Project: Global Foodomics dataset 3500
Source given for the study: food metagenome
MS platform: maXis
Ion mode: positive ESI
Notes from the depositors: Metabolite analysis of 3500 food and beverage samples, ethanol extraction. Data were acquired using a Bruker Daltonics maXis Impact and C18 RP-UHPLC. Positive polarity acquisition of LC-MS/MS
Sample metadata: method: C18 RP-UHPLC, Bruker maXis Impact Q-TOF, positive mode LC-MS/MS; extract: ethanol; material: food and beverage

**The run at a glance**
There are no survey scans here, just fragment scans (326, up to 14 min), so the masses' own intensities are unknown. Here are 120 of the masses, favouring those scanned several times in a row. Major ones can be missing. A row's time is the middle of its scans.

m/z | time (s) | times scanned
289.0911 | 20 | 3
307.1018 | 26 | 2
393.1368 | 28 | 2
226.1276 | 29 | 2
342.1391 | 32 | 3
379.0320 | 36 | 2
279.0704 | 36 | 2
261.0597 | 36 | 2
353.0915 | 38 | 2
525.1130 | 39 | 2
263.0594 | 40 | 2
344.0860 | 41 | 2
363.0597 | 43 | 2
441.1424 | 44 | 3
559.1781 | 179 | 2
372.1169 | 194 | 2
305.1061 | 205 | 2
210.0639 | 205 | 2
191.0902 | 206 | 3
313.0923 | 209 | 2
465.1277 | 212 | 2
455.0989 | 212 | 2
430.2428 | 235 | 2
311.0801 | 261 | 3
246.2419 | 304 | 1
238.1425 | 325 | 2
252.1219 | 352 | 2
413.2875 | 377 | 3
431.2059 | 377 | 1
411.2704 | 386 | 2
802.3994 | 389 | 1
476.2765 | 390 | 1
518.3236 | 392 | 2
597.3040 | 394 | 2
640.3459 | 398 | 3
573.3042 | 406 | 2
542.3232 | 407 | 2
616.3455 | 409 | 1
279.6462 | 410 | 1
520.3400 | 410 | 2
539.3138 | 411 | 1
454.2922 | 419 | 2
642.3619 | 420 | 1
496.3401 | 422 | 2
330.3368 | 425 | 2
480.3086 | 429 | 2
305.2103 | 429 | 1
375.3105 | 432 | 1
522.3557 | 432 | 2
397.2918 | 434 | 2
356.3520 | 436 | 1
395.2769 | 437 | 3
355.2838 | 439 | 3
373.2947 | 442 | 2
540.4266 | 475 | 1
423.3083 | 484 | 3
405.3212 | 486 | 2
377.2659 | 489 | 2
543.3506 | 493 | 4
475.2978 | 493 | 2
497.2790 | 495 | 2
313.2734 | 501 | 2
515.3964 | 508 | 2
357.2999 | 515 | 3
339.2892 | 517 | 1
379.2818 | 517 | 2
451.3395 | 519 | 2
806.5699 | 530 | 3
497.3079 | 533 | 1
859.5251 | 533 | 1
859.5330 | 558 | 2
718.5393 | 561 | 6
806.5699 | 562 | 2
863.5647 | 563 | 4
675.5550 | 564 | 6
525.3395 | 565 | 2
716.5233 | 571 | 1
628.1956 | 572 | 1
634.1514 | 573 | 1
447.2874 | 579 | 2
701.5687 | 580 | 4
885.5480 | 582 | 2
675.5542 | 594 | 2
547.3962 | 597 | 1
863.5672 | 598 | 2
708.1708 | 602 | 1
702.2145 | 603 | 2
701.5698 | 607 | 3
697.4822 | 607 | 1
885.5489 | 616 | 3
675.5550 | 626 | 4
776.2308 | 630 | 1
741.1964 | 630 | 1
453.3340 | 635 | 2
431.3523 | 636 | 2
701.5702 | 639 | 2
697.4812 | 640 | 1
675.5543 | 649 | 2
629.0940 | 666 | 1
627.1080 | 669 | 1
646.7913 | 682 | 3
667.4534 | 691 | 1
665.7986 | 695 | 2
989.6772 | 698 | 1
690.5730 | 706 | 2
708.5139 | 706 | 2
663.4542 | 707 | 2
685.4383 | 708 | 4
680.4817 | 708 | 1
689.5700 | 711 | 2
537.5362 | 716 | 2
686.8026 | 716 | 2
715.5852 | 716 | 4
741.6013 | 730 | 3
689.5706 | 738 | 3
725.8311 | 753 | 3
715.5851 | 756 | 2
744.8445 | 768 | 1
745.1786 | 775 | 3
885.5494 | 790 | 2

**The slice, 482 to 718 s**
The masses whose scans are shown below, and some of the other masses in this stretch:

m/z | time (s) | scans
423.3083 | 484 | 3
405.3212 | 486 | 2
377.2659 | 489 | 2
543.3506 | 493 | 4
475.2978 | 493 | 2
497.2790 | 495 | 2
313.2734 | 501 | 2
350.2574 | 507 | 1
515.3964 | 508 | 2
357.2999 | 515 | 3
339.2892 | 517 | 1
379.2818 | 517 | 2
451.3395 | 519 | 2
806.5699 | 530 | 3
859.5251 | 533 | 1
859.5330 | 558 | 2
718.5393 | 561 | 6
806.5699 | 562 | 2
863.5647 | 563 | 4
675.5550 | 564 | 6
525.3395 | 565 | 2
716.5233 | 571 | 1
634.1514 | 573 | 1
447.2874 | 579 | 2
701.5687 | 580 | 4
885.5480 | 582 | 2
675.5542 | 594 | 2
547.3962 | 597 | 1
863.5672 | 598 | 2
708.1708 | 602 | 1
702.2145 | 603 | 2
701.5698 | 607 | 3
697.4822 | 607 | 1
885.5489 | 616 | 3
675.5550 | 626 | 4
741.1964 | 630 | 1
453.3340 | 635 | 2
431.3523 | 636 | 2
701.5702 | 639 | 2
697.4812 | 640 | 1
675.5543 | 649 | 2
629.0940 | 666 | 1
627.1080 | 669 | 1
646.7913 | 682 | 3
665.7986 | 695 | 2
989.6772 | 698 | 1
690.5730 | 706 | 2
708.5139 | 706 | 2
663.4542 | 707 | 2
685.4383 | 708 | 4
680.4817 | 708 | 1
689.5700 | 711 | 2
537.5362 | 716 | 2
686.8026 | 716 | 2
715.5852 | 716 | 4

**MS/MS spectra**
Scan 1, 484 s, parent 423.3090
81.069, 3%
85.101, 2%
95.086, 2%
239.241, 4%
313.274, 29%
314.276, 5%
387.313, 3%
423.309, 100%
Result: By mass alone: 85.101 C6H13+, 81.069 C6H9+.

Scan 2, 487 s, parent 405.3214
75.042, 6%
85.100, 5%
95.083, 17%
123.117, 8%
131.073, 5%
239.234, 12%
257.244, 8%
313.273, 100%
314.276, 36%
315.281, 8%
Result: By mass alone: 85.100 C6H13+. Tentative formulas, best first: C23H41N4O2+, score 0.34.

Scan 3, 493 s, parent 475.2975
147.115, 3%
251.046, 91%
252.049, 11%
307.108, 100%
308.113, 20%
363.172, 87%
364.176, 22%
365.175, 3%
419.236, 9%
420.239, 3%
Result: Ion C28H44O4P+, likely [M+H]+ of C28H43O4P; structure open.

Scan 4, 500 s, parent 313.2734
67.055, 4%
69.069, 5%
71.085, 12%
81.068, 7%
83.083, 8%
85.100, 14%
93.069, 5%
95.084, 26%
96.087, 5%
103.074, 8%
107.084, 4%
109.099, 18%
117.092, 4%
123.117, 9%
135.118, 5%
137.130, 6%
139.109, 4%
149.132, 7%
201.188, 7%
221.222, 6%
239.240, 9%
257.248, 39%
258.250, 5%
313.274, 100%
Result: By mass alone: 109.099 C8H13+, 107.084 C8H11+, 103.074 C5H11O2+, 95.084 C7H11+, 93.069 C7H9+, 85.100 C6H13+, 71.085 C5H11+, 69.069 C5H9+.

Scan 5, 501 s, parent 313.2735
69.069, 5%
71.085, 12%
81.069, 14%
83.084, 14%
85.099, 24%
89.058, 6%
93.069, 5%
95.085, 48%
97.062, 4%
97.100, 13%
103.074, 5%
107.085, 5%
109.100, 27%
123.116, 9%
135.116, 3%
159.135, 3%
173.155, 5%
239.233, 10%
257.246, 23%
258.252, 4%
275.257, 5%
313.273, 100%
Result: By mass alone: 123.116 C9H15+, 109.100 C8H13+, 107.085 C8H11+, 97.100 C7H13+, 95.085 C7H11+, 93.069 C7H9+, 89.058 C4H9O2+, 83.084 C6H11+, 81.069 C6H9+, 71.085 C5H11+, 69.069 C5H9+.

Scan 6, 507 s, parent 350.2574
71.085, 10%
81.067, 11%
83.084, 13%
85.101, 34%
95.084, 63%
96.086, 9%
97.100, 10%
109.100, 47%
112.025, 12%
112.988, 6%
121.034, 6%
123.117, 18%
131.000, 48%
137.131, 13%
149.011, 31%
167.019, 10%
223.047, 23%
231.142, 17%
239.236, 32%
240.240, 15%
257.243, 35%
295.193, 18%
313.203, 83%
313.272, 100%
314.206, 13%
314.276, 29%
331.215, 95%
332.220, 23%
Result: By mass alone: 137.131 C10H17+, 109.100 C8H13+, 97.100 C7H13+, 95.084 C7H11+, 85.101 C6H13+, 71.085 C5H11+.

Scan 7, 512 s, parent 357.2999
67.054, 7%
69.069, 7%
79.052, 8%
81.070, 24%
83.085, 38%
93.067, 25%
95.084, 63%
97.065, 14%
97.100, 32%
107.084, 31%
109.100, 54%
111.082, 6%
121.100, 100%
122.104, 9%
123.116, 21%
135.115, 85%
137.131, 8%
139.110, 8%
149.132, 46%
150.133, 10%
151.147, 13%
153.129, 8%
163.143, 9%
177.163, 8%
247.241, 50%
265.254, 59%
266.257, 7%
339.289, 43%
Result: A weak lead: MG 18:1, C21H40O4, [M+H]+. Another ion of the same compound would help confirm this. Estimated probability 0.57.
Peak formulas, by exact mass:
67.054 = C5H7+
69.069 = C5H9+
81.070 = C6H9+
83.085 = C6H11+
97.100 = C7H13+
107.084 = C8H11+
109.100 = C8H13+
121.100 = C9H13+
123.116 = C9H15+
135.115 = C10H15+
137.131 = C10H17+
139.110 = C9H15O+
151.147 = C11H19+

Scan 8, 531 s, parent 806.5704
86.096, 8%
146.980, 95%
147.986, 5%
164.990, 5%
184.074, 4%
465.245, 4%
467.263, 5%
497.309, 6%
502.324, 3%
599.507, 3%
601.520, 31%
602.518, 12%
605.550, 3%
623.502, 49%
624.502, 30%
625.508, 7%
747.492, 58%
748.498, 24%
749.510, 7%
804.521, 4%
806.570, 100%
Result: Losses from the precursor: C3H9N to 747.492. By mass alone: 86.096 C5H12N+.

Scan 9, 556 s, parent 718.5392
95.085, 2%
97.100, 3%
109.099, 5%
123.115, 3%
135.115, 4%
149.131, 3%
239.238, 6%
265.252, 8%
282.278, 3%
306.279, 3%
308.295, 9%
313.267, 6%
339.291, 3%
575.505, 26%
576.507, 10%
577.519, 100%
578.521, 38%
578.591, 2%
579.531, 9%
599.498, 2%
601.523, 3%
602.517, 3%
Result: Ion formula C39H77NO8P+; adduct and structure open.

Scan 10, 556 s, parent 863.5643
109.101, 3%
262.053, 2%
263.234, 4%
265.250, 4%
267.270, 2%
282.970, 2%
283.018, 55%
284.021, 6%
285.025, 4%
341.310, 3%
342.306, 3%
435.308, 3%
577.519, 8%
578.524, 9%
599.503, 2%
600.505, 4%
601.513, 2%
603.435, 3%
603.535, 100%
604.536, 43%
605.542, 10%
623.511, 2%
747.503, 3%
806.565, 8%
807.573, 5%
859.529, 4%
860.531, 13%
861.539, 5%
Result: Best ion formula, uncertain: C45H84O13P+.

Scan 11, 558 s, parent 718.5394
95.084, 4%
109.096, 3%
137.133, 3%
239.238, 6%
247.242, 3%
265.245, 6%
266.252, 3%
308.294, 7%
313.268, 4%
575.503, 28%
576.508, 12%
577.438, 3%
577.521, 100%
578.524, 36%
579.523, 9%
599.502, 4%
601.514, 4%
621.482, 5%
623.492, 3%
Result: Ion formula C39H77NO8P+; adduct and structure open. This scan alone may not settle the call.

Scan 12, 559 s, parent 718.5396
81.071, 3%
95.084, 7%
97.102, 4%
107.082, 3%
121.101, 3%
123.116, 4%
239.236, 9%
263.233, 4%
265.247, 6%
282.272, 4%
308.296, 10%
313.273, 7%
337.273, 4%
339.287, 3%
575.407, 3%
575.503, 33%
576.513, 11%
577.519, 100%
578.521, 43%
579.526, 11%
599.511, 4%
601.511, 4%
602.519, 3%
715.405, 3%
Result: Ion formula C39H77NO8P+; adduct and structure open.

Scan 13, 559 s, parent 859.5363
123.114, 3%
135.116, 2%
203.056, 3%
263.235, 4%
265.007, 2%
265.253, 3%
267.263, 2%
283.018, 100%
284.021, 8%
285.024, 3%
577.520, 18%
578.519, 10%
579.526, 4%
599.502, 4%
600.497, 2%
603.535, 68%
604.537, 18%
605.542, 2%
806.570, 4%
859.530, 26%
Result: Best ion formula, uncertain: C43H81NaO13P+. Estimated probability 0.54.
Peak formulas, by exact mass:
263.235 = C18H31O+
859.530 = precursor

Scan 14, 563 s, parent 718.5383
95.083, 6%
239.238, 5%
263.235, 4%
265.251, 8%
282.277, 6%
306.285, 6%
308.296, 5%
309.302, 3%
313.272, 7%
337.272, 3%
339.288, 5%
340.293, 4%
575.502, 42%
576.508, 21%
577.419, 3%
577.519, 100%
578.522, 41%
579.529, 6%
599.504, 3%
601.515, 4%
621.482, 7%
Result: Ion formula C39H77NO8P+; adduct and structure open.

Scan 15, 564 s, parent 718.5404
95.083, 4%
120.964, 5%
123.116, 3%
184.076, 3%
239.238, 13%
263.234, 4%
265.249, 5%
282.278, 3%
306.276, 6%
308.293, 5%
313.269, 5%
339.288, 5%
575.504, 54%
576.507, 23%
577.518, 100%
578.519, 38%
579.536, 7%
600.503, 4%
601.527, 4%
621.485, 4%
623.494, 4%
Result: Ion formula C39H77NO8P+; adduct and structure open.

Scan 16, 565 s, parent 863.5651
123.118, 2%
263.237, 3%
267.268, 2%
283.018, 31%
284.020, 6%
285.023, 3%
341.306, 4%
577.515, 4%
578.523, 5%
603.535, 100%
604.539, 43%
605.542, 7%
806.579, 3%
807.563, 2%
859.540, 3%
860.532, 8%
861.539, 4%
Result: Best ion formula, uncertain: C45H84O13P+.

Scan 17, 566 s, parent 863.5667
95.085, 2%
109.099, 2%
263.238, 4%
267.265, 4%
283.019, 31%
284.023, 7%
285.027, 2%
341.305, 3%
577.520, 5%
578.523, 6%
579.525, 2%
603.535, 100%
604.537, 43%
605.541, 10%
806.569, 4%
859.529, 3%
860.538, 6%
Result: Best ion formula, uncertain: C45H84O13P+. Another ion of the same compound would help confirm this.

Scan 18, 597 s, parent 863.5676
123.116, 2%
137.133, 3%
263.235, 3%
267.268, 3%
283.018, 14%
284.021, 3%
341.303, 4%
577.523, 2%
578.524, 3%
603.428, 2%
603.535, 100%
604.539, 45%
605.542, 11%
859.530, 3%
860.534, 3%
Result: Best ion formula, uncertain: C45H84O13P+.

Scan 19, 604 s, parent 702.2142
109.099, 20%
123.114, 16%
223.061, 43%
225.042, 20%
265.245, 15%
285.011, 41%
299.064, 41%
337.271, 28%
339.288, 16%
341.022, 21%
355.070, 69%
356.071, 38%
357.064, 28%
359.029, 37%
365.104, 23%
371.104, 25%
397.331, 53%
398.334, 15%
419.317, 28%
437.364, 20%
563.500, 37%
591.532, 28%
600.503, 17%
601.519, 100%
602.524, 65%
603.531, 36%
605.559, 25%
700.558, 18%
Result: Likely siloxane background ion. This scan alone may not settle the call. Estimated probability 0.93.

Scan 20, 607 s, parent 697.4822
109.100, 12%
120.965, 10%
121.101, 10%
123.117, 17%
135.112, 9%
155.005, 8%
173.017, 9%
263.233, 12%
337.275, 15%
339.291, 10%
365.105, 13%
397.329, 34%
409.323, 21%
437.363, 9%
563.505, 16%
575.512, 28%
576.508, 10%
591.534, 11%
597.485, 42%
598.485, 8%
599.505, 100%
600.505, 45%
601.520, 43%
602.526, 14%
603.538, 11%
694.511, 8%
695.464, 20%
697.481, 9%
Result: Ion formula C39H70O8P+; adduct and structure open. This scan alone may not settle the call.

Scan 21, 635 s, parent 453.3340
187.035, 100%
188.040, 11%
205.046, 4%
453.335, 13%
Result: Best ion formula, uncertain: C28H46NaO3+. Estimated probability 0.58.
Ranked candidates for C28H46O3 [M+Na]+:
Cc1c(O)cc2c(c1C=O)OC(C)(CCCC(C)CCCC(C)CCCC(C)C)CC2: 11%
Cc1cc(O)c(C=O)c2c1OC(C)(CCCC(C)CCCC(C)CCCC(C)C)CC2: 10%
CC(=O)c1c(O)ccc2c1OC(C)(CCCC(C)CCCC(C)CCCC(C)C)CC2: 6%
CC(=O)c1cc2c(cc1O)OC(C)(CCCC(C)CCCC(C)CCCC(C)C)CC2: 4%
none of these: 69%
Peak formulas, by exact mass:
187.035 = C9H8NaO3+

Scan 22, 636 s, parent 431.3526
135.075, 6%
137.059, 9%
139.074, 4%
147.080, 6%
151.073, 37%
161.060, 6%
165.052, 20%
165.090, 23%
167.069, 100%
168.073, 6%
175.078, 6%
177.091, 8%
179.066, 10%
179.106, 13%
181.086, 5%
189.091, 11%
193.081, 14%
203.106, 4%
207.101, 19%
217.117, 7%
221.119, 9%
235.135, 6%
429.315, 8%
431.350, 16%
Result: Best ion formula, uncertain: C28H47O3+. This scan alone may not settle the call. Estimated probability 0.78.
Peak formulas, by exact mass:
137.059 = C8H9O2+
139.074 = C8H11O2+
147.080 = C10H11O+
151.073 = C9H11O2+
165.090 = C10H13O2+
167.069 = C9H11O3+
207.101 = C12H15O3+
431.350 = precursor

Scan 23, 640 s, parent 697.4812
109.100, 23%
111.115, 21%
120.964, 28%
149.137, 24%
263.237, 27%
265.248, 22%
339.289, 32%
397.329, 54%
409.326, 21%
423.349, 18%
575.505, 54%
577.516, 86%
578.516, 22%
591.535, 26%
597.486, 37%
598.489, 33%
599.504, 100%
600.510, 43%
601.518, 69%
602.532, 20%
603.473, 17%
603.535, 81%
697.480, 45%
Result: Ion formula C39H70O8P+; adduct and structure open. This scan alone may not settle the call.

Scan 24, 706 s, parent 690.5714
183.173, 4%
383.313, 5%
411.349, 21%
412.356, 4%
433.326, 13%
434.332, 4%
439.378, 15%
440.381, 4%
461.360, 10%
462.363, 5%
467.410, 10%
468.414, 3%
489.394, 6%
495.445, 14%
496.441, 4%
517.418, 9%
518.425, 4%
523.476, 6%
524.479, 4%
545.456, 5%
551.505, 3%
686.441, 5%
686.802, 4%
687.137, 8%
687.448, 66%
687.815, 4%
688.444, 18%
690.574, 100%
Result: Best ion formula, uncertain: C41H78NaO6+. What was isolated is the M+1 isotope of that ion.

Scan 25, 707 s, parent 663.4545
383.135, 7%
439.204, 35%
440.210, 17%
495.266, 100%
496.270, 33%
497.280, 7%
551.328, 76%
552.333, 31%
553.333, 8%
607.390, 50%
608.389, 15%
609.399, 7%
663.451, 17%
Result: Ion formula C42H64O4P+; adduct and structure open. This scan alone may not settle the call.

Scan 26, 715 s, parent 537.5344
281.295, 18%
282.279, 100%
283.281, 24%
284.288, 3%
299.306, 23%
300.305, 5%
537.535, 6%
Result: Best ion formula, uncertain: C34H69N2O2+. This scan alone may not settle the call.

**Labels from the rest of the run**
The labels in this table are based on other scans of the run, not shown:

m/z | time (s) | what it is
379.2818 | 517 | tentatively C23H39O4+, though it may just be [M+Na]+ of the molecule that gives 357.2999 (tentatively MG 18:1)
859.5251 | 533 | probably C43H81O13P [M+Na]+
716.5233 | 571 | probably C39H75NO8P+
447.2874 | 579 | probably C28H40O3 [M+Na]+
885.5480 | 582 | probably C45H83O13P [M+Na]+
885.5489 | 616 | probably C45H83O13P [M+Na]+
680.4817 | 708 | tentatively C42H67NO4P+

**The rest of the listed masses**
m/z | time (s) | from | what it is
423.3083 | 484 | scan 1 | unknown
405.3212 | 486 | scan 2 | unknown
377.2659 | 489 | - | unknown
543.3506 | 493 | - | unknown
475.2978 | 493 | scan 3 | probably C28H43O4P [M+H]+
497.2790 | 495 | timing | probably [M+Na]+ of the molecule that gives 475.2978 (C28H43O4P)
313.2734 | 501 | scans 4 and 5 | unknown
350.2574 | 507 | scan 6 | unknown
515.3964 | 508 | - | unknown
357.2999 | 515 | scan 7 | tentatively MG 18:1, C21H40O4 [M+H]+
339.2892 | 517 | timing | probably [M+H-H2O]+ of the molecule that gives 357.2999 (tentatively MG 18:1)
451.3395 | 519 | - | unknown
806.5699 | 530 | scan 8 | unknown
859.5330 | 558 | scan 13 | tentatively C43H81NaO13P+
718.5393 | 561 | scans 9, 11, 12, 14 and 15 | probably C39H77NO8P+
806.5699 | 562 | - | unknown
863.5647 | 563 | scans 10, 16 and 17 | tentatively C45H84O13P+
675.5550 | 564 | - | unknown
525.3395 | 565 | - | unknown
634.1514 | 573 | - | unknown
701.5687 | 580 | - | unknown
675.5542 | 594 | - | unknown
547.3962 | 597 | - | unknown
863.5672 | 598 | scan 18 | tentatively C45H84O13P+
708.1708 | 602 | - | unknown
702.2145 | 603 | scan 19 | probably a siloxane background ion
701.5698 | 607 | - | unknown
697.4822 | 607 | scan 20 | probably C39H70O8P+
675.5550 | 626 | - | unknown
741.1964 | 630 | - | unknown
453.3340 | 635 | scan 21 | tentatively C28H46NaO3+
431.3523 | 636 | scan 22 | tentatively C28H47O3+
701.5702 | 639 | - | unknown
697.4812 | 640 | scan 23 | probably C39H70O8P+
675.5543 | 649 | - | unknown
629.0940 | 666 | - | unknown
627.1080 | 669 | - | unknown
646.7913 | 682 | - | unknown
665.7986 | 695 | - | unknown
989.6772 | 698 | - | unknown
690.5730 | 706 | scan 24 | perhaps an isotope peak of C41H78NaO6+
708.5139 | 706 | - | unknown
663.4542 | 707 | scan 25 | probably C42H64O4P+
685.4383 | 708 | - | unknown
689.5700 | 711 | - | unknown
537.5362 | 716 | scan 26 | tentatively C34H69N2O2+
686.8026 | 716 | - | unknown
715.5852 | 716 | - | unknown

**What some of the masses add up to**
- At 493 s, 2 masses probably come from one molecule, C28H43O4P: 475.2978 [M+H]+ and 497.2790 [M+Na]+.
- At 515 s, 2 masses probably come from one molecule, tentatively MG 18:1 (C21H40O4): 357.2999 [M+H]+ and 339.2892 [M+H-H2O]+.